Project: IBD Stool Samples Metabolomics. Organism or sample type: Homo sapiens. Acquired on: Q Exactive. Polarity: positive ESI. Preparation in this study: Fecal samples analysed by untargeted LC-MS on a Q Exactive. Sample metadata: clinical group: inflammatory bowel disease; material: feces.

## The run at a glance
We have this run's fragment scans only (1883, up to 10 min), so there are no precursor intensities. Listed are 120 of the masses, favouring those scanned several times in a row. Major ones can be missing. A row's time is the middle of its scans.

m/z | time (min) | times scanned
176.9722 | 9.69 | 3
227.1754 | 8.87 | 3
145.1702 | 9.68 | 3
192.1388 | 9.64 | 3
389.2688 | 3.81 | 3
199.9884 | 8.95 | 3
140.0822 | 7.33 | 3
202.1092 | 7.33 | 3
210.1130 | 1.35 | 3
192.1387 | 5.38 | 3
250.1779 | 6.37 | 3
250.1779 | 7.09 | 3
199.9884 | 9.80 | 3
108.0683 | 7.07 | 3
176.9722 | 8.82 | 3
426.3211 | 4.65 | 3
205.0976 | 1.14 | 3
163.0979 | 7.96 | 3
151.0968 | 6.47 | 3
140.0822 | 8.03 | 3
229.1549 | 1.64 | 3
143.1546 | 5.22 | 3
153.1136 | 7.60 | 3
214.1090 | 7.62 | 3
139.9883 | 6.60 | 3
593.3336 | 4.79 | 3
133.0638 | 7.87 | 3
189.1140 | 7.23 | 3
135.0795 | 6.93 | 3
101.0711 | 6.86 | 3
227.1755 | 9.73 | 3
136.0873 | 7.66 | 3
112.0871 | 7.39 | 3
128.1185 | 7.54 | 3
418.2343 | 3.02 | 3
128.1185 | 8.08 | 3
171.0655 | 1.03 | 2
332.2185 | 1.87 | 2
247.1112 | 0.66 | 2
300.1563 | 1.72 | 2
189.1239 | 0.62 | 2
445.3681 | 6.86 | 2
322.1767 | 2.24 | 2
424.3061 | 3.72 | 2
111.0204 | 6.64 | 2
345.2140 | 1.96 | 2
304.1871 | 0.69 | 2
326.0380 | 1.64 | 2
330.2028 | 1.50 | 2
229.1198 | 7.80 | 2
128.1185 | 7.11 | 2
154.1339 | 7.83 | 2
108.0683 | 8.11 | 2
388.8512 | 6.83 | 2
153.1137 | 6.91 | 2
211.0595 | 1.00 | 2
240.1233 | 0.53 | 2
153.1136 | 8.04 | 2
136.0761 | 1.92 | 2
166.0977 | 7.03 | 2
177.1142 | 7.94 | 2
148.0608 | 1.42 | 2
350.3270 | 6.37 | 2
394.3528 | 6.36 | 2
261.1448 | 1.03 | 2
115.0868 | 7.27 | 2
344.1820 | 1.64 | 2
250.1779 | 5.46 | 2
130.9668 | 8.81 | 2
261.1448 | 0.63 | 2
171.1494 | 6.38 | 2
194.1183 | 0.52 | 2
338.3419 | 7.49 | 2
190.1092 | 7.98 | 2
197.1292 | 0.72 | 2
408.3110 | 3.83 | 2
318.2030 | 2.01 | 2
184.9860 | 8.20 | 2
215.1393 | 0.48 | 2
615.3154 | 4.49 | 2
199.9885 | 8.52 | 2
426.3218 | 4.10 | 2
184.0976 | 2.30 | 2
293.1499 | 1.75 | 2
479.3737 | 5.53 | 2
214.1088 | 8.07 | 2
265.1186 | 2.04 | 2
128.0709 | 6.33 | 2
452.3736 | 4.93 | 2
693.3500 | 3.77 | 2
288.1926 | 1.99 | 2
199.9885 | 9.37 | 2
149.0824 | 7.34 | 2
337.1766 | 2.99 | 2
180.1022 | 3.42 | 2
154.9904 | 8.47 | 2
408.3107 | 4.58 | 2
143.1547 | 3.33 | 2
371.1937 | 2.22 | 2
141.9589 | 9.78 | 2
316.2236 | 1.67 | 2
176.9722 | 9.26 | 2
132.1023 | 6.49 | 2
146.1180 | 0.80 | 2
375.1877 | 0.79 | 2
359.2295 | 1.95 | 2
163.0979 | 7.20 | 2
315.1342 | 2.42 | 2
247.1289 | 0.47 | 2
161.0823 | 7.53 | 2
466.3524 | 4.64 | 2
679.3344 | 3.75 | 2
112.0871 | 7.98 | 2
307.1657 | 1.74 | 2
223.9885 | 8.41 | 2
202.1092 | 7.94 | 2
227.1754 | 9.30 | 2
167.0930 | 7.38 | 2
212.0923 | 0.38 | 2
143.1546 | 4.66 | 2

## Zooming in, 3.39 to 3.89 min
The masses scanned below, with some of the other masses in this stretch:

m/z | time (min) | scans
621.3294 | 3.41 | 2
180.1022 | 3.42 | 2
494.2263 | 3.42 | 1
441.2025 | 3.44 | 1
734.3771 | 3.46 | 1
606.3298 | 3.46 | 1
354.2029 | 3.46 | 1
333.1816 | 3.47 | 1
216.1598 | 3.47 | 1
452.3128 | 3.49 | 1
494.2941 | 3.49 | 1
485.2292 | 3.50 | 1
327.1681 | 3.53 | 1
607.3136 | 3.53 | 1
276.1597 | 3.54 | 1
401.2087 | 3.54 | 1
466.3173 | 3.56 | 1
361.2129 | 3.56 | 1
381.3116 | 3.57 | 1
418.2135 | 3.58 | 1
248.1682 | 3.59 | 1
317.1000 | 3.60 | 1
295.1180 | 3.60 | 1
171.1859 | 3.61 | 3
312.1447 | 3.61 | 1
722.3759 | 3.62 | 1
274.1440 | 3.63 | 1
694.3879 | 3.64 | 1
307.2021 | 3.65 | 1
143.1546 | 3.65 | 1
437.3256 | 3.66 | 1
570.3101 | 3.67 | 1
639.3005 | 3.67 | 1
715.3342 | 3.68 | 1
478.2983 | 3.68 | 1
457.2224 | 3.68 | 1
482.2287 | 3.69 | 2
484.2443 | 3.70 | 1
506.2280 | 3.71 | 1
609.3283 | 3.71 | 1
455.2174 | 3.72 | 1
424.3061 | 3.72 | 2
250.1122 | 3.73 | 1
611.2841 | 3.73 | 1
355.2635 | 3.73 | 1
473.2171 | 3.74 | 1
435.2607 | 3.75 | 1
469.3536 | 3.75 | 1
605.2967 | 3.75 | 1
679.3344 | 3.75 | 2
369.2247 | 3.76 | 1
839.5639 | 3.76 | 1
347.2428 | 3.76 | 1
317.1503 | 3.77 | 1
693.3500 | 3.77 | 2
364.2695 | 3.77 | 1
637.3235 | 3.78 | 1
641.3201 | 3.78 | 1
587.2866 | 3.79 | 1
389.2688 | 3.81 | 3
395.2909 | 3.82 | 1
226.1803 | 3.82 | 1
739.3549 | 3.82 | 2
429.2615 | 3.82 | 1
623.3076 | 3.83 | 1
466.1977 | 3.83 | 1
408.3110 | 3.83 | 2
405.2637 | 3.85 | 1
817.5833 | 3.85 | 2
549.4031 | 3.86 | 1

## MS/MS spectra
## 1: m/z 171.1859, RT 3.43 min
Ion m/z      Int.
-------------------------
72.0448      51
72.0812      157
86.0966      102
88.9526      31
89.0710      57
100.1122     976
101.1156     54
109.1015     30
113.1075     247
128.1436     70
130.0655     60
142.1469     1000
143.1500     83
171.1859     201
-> C10H23N2+; most likely C10H22N2 as [M+H]+. No structure assigned. (p = 0.88).
Chance of each structure for C10H22N2 [M+H]+: 0.17 N,N,N',N'-tetraethylethene-1,2-diamine, CCN(C=CN(CC)CC)CC; 0.83 other
Peak formulas, by exact mass: m/z 72.0812 C4H10N+ loss of C6H13N; m/z 86.0966 C5H12N+ loss of C5H11N; m/z 100.1122 C6H14N+ loss of C4H9N; m/z 113.1075 C6H13N2+ loss of C4H10; m/z 128.1436 C8H18N+ loss of C2H5N; m/z 171.1859 precursor

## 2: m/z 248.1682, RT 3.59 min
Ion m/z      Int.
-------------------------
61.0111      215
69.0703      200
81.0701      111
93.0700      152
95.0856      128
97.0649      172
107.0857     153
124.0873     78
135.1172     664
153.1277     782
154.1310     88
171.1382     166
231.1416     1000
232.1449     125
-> Composition C12H26NO2S+; not identified further. (p = 0.98).
Peak formulas, by exact mass: m/z 61.0111 C2H5S+ loss of C10H21NO2; m/z 69.0703 C5H9+ loss of C7H17NO2S; m/z 81.0701 C6H9+; m/z 93.0700 C7H9+; m/z 95.0856 C7H11+; m/z 97.0649 C6H9O+; m/z 107.0857 C8H11+; m/z 135.1172 C10H15+; m/z 153.1277 C10H17O+; m/z 171.1382 C10H19O2+ loss of C2H7NS; m/z 231.1416 C12H23O2S+ loss of NH3

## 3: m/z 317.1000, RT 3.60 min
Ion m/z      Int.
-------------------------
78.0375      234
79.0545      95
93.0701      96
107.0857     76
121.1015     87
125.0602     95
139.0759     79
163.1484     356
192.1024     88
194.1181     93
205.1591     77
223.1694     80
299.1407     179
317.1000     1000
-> Composition C15H18NaO6+; not identified further. Another ion of the same compound would help confirm this.

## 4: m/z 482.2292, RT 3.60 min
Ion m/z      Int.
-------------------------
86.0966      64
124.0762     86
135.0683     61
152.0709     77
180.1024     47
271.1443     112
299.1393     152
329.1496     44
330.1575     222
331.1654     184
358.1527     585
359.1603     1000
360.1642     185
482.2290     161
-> C26H32N3O6+; most likely C26H31N3O6 as [M+H]+. No structure assigned. (p = 0.78). Class: Tetrapyrroles and derivatives.
Peak formulas, by exact mass: m/z 86.0966 C5H12N+; m/z 124.0762 C7H10NO+; m/z 152.0709 C8H10NO2+; m/z 180.1024 C10H14NO2+; m/z 271.1443 C16H19N2O2+; m/z 299.1393 C17H19N2O3+ loss of C9H13NO3; m/z 329.1496 C18H21N2O4+ loss of C8H11NO2; m/z 330.1575 C18H22N2O4+•; m/z 331.1654 C18H23N2O4+ loss of C8H9NO2; m/z 358.1527 C19H22N2O5+•; m/z 359.1603 C19H23N2O5+ loss of C7H9NO; m/z 482.2290 precursor

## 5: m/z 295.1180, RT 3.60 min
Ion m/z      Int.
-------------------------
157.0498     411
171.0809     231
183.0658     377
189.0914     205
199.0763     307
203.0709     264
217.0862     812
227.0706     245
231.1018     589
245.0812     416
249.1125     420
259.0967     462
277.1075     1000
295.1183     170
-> Composition C15H19O6+; not identified further. (p = 0.99).
Peak formulas, by exact mass: m/z 157.0498 C7H9O4+ loss of C8H10O2; m/z 171.0809 C12H11O+ loss of C3H8O5; m/z 183.0658 C9H11O4+ loss of C6H8O2; m/z 189.0914 C12H13O2+ loss of C3H6O4; m/z 199.0763 C13H11O2+; m/z 203.0709 C12H11O3+ loss of C3H8O3; m/z 217.0862 C13H13O3+ loss of C2H6O3; m/z 227.0706 C14H11O3+; m/z 231.1018 C14H15O3+ loss of CH2O2 + H2O; m/z 245.0812 C14H13O4+; m/z 249.1125 C14H17O4+ loss of CH2O2; m/z 259.0967 C15H15O4+ loss of 2 H2O; m/z 277.1075 C15H17O5+ loss of H2O; m/z 295.1183 precursor

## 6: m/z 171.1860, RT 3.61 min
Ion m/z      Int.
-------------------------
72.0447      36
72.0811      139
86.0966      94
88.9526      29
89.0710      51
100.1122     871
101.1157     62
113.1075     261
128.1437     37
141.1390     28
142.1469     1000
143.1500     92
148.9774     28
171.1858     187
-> C10H23N2+; most likely C10H22N2 as [M+H]+. No structure assigned. (p = 0.88).
Chance of each structure for C10H22N2 [M+H]+: 0.17 N,N,N',N'-tetraethylethene-1,2-diamine, CCN(C=CN(CC)CC)CC; 0.83 other
Peak formulas, by exact mass: m/z 72.0811 C4H10N+ loss of C6H13N; m/z 86.0966 C5H12N+ loss of C5H11N; m/z 100.1122 C6H14N+ loss of C4H9N; m/z 113.1075 C6H13N2+ loss of C4H10; m/z 171.1858 precursor

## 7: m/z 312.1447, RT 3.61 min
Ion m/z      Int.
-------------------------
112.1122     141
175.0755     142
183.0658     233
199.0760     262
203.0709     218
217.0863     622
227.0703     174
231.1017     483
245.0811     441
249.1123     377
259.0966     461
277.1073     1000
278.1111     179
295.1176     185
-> Composition C15H22NO6+; not identified further. (p = 1.00).
Peak formulas, by exact mass: m/z 175.0755 C11H11O2+ loss of C4H11NO4; m/z 183.0658 C9H11O4+ loss of C6H11NO2; m/z 199.0760 C13H11O2+; m/z 203.0709 C12H11O3+; m/z 217.0863 C13H13O3+; m/z 227.0703 C14H11O3+; m/z 231.1017 C14H15O3+; m/z 245.0811 C14H13O4+; m/z 249.1123 C14H17O4+ loss of CH5NO2; m/z 259.0966 C15H15O4+ loss of 2 H2O + NH3; m/z 277.1073 C15H17O5+ loss of H2O + NH3; m/z 295.1176 C15H19O6+ loss of NH3

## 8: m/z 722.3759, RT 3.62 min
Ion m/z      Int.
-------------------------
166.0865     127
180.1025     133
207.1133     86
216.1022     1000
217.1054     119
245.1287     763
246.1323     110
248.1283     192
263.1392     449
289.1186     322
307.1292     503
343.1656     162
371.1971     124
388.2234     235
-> No formula scored well. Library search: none.

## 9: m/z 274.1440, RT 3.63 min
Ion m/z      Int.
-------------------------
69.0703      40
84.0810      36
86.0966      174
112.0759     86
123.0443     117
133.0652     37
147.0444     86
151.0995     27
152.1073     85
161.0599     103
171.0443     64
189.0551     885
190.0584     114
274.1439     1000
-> [M+H]+ of C16H19NO3; best candidate, uncertain: O=C(C=CC=Cc1ccc(O)c(O)c1)N1CCCCC1. (p = 0.66). Class: Piperidines.
Chance of each structure for C16H19NO3 [M+H]+: 0.66 O=C(C=CC=Cc1ccc(O)c(O)c1)N1CCCCC1; 0.34 other
Peak formulas, by exact mass: m/z 69.0703 C5H9+; m/z 84.0810 C5H10N+ loss of C11H10O3; m/z 86.0966 C5H12N+ loss of C11H8O3; m/z 112.0759 C6H10NO+ loss of C10H10O2; m/z 123.0443 C7H7O2+ loss of C9H13NO; m/z 133.0652 C9H9O+ loss of C7H11NO2; m/z 147.0444 C9H7O2+ loss of C7H13NO; m/z 152.1073 C9H14NO+ loss of C7H6O2; m/z 161.0599 C10H9O2+ loss of C6H11NO; m/z 171.0443 C11H7O2+ loss of C5H13NO; m/z 189.0551 C11H9O3+ loss of C5H11N; m/z 274.1439 precursor

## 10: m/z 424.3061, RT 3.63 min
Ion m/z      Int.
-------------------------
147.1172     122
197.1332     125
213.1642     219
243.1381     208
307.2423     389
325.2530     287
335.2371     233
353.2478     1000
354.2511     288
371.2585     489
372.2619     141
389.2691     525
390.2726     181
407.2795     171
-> Likely 3-alpha-7-beta-12-keto, CC(CCC(=O)O)C1CCC2C3C(O)CC4CC(O)CCC4(C)C3CC(=O)C12C (C24H38O5, [M+NH4]+). (p = 0.79). Class: Steroids and steroid derivatives.
Chance of each structure for C24H38O5 [M+NH4]+: 0.79 3-alpha-7-beta-12-keto, CC(CCC(=O)O)C1CCC2C3C(O)CC4CC(O)CCC4(C)C3CC(=O)C12C; 0.21 other
Peak formulas, by exact mass: m/z 147.1172 C11H15+; m/z 197.1332 C15H17+; m/z 213.1642 C16H21+; m/z 307.2423 C23H31+; m/z 325.2530 C23H33O+; m/z 335.2371 C24H31O+; m/z 353.2478 C24H33O2+; m/z 371.2585 C24H35O3+ loss of 2 H2O + NH3; m/z 389.2691 C24H37O4+ loss of H2O + NH3; m/z 407.2795 C24H39O5+ loss of NH3

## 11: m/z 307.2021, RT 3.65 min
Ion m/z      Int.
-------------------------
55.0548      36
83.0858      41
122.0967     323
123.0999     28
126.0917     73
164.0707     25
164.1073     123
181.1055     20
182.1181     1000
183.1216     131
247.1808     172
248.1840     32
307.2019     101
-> Ion formula probably C17H27N2O3+. (p = 0.51).
Peak formulas, by exact mass: m/z 83.0858 C6H11+; m/z 122.0967 C8H12N+ loss of C9H15NO3; m/z 126.0917 C7H12NO+ loss of C10H15NO2; m/z 164.1073 C10H14NO+ loss of C7H13NO2; m/z 182.1181 C10H16NO2+ loss of C7H11NO; m/z 247.1808 C15H23N2O+ loss of C2H4O2; m/z 307.2019 precursor

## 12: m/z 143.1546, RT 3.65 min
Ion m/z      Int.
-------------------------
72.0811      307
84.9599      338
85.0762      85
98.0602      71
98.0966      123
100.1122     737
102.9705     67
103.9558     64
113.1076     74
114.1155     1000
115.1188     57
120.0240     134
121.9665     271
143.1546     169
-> C8H19N2+; most likely C8H18N2 as [M+H]+. No structure assigned. (p = 0.83).
Peak formulas, by exact mass: m/z 72.0811 C4H10N+ loss of C4H9N; m/z 85.0762 C4H9N2+ loss of C4H10; m/z 98.0966 C6H12N+ loss of C2H7N; m/z 100.1122 C6H14N+ loss of C2H5N; m/z 113.1076 C6H13N2+ loss of C2H6; m/z 143.1546 precursor

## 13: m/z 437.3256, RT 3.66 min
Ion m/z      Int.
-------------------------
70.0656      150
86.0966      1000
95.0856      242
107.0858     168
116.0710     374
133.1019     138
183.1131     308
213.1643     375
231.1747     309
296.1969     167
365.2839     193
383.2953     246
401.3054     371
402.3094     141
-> Neutral losses: 2 H2O to 401.3054, 3 H2O to 383.2953. Fragments with one fitting formula: 133.1019 C10H13+, 116.0710 C5H10NO2+, 107.0858 C8H11+, 95.0856 C7H11+, 86.0966 C5H12N+, 70.0656 C4H8N+. Commonly read as 86.0966 (leucine or isoleucine immonium), 70.0656 (proline immonium), though other structures fit. No formula scored well. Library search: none.

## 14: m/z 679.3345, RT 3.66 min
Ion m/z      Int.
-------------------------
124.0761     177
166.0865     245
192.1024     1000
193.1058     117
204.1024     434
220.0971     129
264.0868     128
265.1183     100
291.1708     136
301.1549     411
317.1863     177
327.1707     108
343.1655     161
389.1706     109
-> Fragments with one fitting formula: 124.0761 C7H10NO+. Ranked ion formulas (unconfirmed): C36H47N4O9+ 0.10. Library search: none.

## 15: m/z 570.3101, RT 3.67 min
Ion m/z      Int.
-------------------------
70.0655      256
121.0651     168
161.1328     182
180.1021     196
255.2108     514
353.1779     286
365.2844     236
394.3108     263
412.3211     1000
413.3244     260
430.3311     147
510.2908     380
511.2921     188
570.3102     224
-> C29H48NO8S+; most likely C29H47NO8S as [M+H]+. No structure assigned. (p = 0.90). Class: Steroids and steroid derivatives.
Peak formulas, by exact mass: m/z 70.0655 C4H8N+; m/z 121.0651 C8H9O+; m/z 161.1328 C12H17+; m/z 180.1021 C10H14NO2+; m/z 255.2108 C19H27+; m/z 353.1779 C19H29O4S+; m/z 365.2844 C26H37O+; m/z 394.3108 C27H40NO+; m/z 412.3211 C27H42NO2+ loss of C2H6O6S; m/z 430.3311 C27H44NO3+ loss of C2H4O5S; m/z 510.2908 C27H44NO6S+ loss of C2H4O2; m/z 570.3102 precursor

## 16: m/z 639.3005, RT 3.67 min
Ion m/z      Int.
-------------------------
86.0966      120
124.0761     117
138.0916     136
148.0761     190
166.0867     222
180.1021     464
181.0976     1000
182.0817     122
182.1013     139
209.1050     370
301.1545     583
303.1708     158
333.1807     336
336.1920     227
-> Fragments with one fitting formula: 138.0916 C8H12NO+, 124.0761 C7H10NO+, 86.0966 C5H12N+. No formula scored well. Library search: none.

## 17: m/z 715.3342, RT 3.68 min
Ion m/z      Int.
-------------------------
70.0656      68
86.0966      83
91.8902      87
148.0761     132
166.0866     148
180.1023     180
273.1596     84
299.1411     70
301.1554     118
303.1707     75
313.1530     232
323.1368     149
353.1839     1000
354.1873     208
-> Fragments with one fitting formula: 86.0966 C5H12N+, 70.0656 C4H8N+. No formula scored well. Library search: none.

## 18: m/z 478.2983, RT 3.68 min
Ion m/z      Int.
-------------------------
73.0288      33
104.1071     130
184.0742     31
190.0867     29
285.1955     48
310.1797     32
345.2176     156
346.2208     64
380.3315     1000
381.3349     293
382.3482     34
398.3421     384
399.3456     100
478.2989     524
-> Ion formula probably C27H44NO4S+. (p = 0.63). Class: Steroids and steroid derivatives.
Peak formulas, by exact mass: m/z 104.1071 C5H14NO+; m/z 380.3315 C27H42N+ loss of H2O4S; m/z 398.3421 C27H44NO+ loss of SO3; m/z 478.2989 precursor

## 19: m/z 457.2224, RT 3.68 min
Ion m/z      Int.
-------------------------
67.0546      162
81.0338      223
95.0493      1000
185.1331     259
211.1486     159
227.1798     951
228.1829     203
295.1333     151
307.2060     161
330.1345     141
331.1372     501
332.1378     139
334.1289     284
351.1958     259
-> Ion formula probably C26H33O7+. (p = 0.70).
Peak formulas, by exact mass: m/z 67.0546 C5H7+; m/z 81.0338 C5H5O+; m/z 95.0493 C6H7O+; m/z 185.1331 C14H17+; m/z 211.1486 C16H19+; m/z 227.1798 C17H23+; m/z 295.1333 C19H19O3+ loss of C7H14O4; m/z 307.2060 C22H27O+ loss of C4H6O6; m/z 351.1958 C23H27O3+ loss of C3H6O4

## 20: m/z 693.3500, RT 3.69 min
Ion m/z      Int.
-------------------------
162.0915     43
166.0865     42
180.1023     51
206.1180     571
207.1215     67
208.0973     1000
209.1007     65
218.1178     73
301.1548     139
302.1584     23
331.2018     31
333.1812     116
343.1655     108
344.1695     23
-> Ranked ion formulas (unconfirmed): C37H49N4O9+ 0.12. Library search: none.

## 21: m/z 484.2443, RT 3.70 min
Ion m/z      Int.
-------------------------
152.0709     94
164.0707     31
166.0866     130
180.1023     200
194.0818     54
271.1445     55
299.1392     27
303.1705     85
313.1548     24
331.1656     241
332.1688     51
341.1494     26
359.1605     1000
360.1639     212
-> C26H34N3O6+; most likely C26H33N3O6 as [M+H]+. No structure assigned. (p = 0.94). Class: Tetrapyrroles and derivatives.
Peak formulas, by exact mass: m/z 152.0709 C8H10NO2+; m/z 166.0866 C9H12NO2+; m/z 180.1023 C10H14NO2+; m/z 194.0818 C10H12NO3+; m/z 271.1445 C16H19N2O2+; m/z 303.1705 C17H23N2O3+ loss of C9H11NO3; m/z 331.1656 C18H23N2O4+ loss of C8H11NO2; m/z 359.1605 C19H23N2O5+ loss of C7H11NO

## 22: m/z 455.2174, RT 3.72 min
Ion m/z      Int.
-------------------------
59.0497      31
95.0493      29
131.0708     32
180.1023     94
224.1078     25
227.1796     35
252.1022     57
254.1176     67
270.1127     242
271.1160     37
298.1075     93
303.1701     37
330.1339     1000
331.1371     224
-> Composition C25H31N2O6+; not identified further. (p = 0.98).
Peak formulas, by exact mass: m/z 180.1023 C10H14NO2+; m/z 252.1022 C16H14NO2+; m/z 254.1176 C16H16NO2+; m/z 270.1127 C16H16NO3+ loss of C9H15NO3; m/z 298.1075 C17H16NO4+ loss of C8H15NO2; m/z 330.1339 C18H20NO5+ loss of C7H11NO

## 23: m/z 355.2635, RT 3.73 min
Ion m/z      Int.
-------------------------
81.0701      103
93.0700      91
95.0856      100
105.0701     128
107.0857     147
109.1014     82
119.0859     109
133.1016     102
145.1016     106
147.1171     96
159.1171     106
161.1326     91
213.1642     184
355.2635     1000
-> Composition C24H35O2+; not identified further. (p = 1.00). Class: Steroids and steroid derivatives. Possibly formed in the source.
Peak formulas, by exact mass: m/z 81.0701 C6H9+; m/z 93.0700 C7H9+; m/z 95.0856 C7H11+; m/z 105.0701 C8H9+; m/z 107.0857 C8H11+; m/z 109.1014 C8H13+; m/z 119.0859 C9H11+; m/z 133.1016 C10H13+; m/z 145.1016 C11H13+; m/z 147.1171 C11H15+; m/z 159.1171 C12H15+ loss of C12H20O2; m/z 161.1326 C12H17+ loss of C12H18O2; m/z 213.1642 C16H21+ loss of C8H14O2; m/z 355.2635 precursor

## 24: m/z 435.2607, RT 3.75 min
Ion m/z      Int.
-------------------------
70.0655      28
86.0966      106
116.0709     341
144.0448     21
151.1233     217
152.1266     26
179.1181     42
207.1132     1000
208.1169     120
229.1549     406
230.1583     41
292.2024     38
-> Ion formula probably C22H35N4O5+. This spectrum alone may not be enough to confirm it. (p = 0.56).
Peak formulas, by exact mass: m/z 86.0966 C5H12N+; m/z 116.0709 C5H10NO2+; m/z 151.1233 C9H15N2+; m/z 179.1181 C10H15N2O+; m/z 207.1132 C11H15N2O2+; m/z 229.1549 C11H21N2O3+

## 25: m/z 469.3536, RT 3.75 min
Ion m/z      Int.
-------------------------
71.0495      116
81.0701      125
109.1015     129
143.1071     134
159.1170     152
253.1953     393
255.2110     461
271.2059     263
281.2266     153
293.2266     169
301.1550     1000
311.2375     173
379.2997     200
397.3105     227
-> Ion formula probably C27H49O6+. This scan alone may not settle the call. Some main peaks are unassigned, so the spectrum may be mixed.

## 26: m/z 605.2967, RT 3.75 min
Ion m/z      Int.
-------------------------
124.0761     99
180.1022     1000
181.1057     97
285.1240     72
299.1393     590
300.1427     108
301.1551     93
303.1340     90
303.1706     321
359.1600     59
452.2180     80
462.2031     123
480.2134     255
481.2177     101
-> C33H41N4O7+; most likely C33H40N4O7 as [M+H]+. No structure assigned. (p = 0.94). Class: Tetrapyrroles and derivatives.
Peak formulas, by exact mass: m/z 124.0761 C7H10NO+; m/z 180.1022 C10H14NO2+; m/z 285.1240 C16H17N2O3+; m/z 299.1393 C17H19N2O3+; m/z 301.1551 C17H21N2O3+; m/z 303.1340 C16H19N2O4+; m/z 303.1706 C17H23N2O3+; m/z 359.1600 C19H23N2O5+; m/z 452.2180 C25H30N3O5+ loss of C8H11NO2; m/z 462.2031 C26H28N3O5+ loss of C7H13NO2; m/z 480.2134 C26H30N3O6+ loss of C7H11NO

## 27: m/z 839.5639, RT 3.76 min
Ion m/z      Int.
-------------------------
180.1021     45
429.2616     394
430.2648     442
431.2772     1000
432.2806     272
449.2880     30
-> Composition C48H80NaO10+; not identified further. (p = 1.00). Class: Steroids and steroid derivatives.
Peak formulas, by exact mass: m/z 429.2616 C24H38NaO5+; m/z 431.2772 C24H40NaO5+

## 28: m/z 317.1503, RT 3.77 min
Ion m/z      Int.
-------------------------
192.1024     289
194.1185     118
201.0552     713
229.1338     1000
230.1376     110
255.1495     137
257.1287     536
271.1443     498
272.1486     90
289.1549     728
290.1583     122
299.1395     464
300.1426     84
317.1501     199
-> C17H21N2O4+; most likely C17H20N2O4 as [M+H]+. No structure assigned. (p = 0.79).
Peak formulas, by exact mass: m/z 192.1024 C11H14NO2+ loss of C6H7NO2; m/z 194.1185 C11H16NO2+ loss of C6H5NO2; m/z 201.0552 C12H9O3+ loss of C5H12N2O; m/z 229.1338 C14H17N2O+ loss of C3H4O3; m/z 255.1495 C16H19N2O+ loss of CH2O3; m/z 257.1287 C15H17N2O2+ loss of C2H4O2; m/z 271.1443 C16H19N2O2+ loss of CH2O2; m/z 289.1549 C16H21N2O3+ loss of CO; m/z 299.1395 C17H19N2O3+ loss of H2O; m/z 317.1501 precursor

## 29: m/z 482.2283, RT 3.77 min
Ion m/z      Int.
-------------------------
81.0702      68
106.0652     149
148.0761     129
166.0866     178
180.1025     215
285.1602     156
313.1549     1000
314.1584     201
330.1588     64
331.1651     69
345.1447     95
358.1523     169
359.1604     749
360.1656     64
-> Ion formula probably C26H32N3O6+. (p = 0.72).
Peak formulas, by exact mass: m/z 81.0702 C6H9+; m/z 106.0652 C7H8N+; m/z 148.0761 C9H10NO+; m/z 166.0866 C9H12NO2+; m/z 180.1025 C10H14NO2+; m/z 285.1602 C17H21N2O2+ loss of C9H11NO4; m/z 313.1549 C18H21N2O3+ loss of C8H11NO3; m/z 331.1651 C18H23N2O4+ loss of C8H9NO2; m/z 345.1447 C18H21N2O5+ loss of C8H11NO; m/z 358.1523 C19H22N2O5+•; m/z 359.1604 C19H23N2O5+ loss of C7H9NO

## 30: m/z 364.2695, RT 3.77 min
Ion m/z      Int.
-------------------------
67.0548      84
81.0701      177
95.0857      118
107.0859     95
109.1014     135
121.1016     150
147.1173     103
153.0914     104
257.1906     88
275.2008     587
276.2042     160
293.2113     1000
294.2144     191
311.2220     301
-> C18H38NO6+; most likely C18H34O6 as [M+NH4]+. No structure assigned. (p = 0.96). Class: Fatty Acyls.
Chance of each structure for C18H34O6 [M+NH4]+: 0.46 Phloionic acid, O=C(O)CCCCCCCC(O)C(O)CCCCCCCC(=O)O; 0.54 other
Peak formulas, by exact mass: m/z 67.0548 C5H7+; m/z 81.0701 C6H9+; m/z 95.0857 C7H11+; m/z 107.0859 C8H11+; m/z 109.1014 C8H13+; m/z 121.1016 C9H13+; m/z 147.1173 C11H15+; m/z 153.0914 C9H13O2+; m/z 275.2008 C18H27O2+; m/z 293.2113 C18H29O3+; m/z 311.2220 C18H31O4+ loss of 2 H2O + NH3

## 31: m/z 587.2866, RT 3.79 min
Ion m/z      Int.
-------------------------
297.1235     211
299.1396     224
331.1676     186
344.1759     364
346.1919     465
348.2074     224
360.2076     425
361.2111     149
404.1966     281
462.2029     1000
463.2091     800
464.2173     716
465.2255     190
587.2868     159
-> C33H39N4O6+; most likely C33H38N4O6 as [M+H]+. No structure assigned. (p = 0.96). Class: Tetrapyrroles and derivatives.
Peak formulas, by exact mass: m/z 297.1235 C17H17N2O3+; m/z 299.1396 C17H19N2O3+; m/z 331.1676 C21H21N3O+•; m/z 344.1759 C22H22N3O+; m/z 346.1919 C22H24N3O+; m/z 348.2074 C22H26N3O+; m/z 360.2076 C23H26N3O+; m/z 404.1966 C24H26N3O3+ loss of C9H13NO3; m/z 462.2029 C26H28N3O5+ loss of C7H11NO; m/z 464.2173 C26H30N3O5+ loss of C7H9NO; m/z 465.2255 C26H31N3O5+•; m/z 587.2868 precursor

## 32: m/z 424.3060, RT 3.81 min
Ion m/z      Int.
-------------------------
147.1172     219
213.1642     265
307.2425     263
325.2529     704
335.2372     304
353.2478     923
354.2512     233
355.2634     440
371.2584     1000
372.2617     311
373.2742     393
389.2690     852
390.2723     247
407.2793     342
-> [M+NH4]+ of C24H38O5; probably 3-alpha-7-beta-12-keto, CC(CCC(=O)O)C1CCC2C3C(O)CC4CC(O)CCC4(C)C3CC(=O)C12C or a near isomer. (p = 0.83). Class: Steroids and steroid derivatives.
Chance of each structure for C24H38O5 [M+NH4]+: 0.46 3-alpha-7-beta-12-keto, CC(CCC(=O)O)C1CCC2C3C(O)CC4CC(O)CCC4(C)C3CC(=O)C12C; 0.05 CC(CCC(=O)O)C1CCC2C3C(=O)C(O)C4CC(O)CCC4(C)C3CCC12C; 0.04 3alpha,12beta-Dihydroxy-11-oxo-5beta-cholan-24-oic Acid, CC(CCC(=O)O)C1CCC2C3CCC4CC(O)CCC4(C)C3C(=O)C(O)C12C; 0.03 CC(CCC(=O)O)C1CCC2C3OC(=O)CC4CC(O)CCC4(C)C3CCC12C; 0.03 CC(CCC(=O)O)C1CC(=O)C2C3CCC4CC(O)CCC4(C)C3CC(O)C12C; 0.39 other
Peak formulas, by exact mass: m/z 147.1172 C11H15+; m/z 213.1642 C16H21+; m/z 307.2425 C23H31+; m/z 325.2529 C23H33O+; m/z 335.2372 C24H31O+; m/z 353.2478 C24H33O2+; m/z 371.2584 C24H35O3+ loss of 2 H2O + NH3; m/z 389.2690 C24H37O4+ loss of H2O + NH3; m/z 407.2793 C24H39O5+ loss of NH3

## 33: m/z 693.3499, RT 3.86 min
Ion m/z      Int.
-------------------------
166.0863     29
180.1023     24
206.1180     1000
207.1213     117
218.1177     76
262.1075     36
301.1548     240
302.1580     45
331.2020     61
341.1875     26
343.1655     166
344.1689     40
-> Ranked ion formulas (unconfirmed): C37H49N4O9+ 0.09. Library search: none.

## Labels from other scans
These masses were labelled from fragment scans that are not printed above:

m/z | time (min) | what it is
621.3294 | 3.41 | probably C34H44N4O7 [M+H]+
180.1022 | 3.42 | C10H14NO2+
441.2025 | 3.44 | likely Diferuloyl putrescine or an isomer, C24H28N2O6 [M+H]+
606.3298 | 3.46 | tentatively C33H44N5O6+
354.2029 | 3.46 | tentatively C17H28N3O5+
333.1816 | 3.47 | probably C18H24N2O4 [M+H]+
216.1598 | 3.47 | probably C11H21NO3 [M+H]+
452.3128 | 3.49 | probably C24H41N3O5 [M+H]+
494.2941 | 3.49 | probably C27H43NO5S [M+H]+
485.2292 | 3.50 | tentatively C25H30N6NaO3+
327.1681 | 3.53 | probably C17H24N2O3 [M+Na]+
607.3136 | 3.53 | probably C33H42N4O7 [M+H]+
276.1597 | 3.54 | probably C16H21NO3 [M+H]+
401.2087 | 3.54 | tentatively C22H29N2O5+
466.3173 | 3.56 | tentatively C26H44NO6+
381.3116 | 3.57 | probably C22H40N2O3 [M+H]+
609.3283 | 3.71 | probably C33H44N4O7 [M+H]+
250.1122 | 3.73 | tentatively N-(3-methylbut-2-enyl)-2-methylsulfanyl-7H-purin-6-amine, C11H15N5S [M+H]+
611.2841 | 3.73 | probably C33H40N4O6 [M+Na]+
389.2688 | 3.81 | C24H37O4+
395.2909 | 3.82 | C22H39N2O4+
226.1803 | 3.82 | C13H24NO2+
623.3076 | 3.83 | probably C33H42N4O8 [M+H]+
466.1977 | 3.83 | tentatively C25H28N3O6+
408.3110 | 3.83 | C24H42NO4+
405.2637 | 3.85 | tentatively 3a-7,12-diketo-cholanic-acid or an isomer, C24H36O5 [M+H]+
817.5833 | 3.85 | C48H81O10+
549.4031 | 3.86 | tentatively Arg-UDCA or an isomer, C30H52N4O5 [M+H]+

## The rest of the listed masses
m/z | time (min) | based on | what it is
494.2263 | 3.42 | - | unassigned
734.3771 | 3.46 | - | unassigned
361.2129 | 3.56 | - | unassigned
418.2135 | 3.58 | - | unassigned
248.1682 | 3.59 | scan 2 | C12H26NO2S+
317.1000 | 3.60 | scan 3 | probably C15H18NaO6+
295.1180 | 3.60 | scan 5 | C15H19O6+
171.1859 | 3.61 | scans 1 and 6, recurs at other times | probably C10H22N2 [M+H]+ (perhaps background, or a peak's tail)
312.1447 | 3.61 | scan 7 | C15H22NO6+
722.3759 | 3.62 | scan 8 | unassigned
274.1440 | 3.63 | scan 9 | tentatively O=C(C=CC=Cc1ccc(O)c(O)c1)N1CCCCC1, C16H19NO3 [M+H]+
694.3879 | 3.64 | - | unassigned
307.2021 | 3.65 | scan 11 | tentatively C17H27N2O3+
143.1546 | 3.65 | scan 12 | probably C8H18N2 [M+H]+
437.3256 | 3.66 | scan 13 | unassigned
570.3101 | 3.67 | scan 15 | probably C29H47NO8S [M+H]+
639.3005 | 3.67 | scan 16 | unassigned
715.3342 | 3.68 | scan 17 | unassigned
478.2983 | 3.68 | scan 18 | tentatively C27H44NO4S+
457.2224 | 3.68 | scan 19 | tentatively C26H33O7+
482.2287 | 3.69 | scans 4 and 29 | probably C26H31N3O6 [M+H]+
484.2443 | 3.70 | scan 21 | probably C26H33N3O6 [M+H]+
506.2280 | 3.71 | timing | probably [M+Na]+ of the molecule that gives 484.2443 (C26H33N3O6)
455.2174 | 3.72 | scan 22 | C25H31N2O6+
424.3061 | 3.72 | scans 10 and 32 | likely 3-alpha-7-beta-12-keto, C24H38O5 [M+NH4]+
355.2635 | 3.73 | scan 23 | C24H35O2+
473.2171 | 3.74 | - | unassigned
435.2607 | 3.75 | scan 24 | tentatively C22H35N4O5+
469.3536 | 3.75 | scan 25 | tentatively C27H49O6+ (the spectrum may be mixed)
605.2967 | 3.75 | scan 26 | probably C33H40N4O7 [M+H]+
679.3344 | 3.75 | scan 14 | unassigned
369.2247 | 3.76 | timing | probably [M+Na]+ of the molecule that gives 364.2695 (C18H34O6)
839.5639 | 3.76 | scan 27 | C48H80NaO10+
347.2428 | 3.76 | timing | probably [M+H]+ of the molecule that gives 364.2695 (C18H34O6)
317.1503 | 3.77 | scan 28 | probably C17H20N2O4 [M+H]+
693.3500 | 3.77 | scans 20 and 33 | unassigned
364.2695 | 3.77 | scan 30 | probably C18H34O6 [M+NH4]+
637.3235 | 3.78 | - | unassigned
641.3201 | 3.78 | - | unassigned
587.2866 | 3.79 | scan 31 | probably C33H38N4O6 [M+H]+
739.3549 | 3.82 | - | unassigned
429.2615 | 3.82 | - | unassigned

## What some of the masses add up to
- At 3.70 min, 2 masses probably come from one molecule, C26H33N3O6: 484.2443 [M+H]+ and 506.2280 [M+Na]+.
- At 3.77 min, 3 masses probably come from one molecule, C18H34O6: 364.2695 [M+NH4]+, 347.2428 [M+H]+ and 369.2247 [M+Na]+.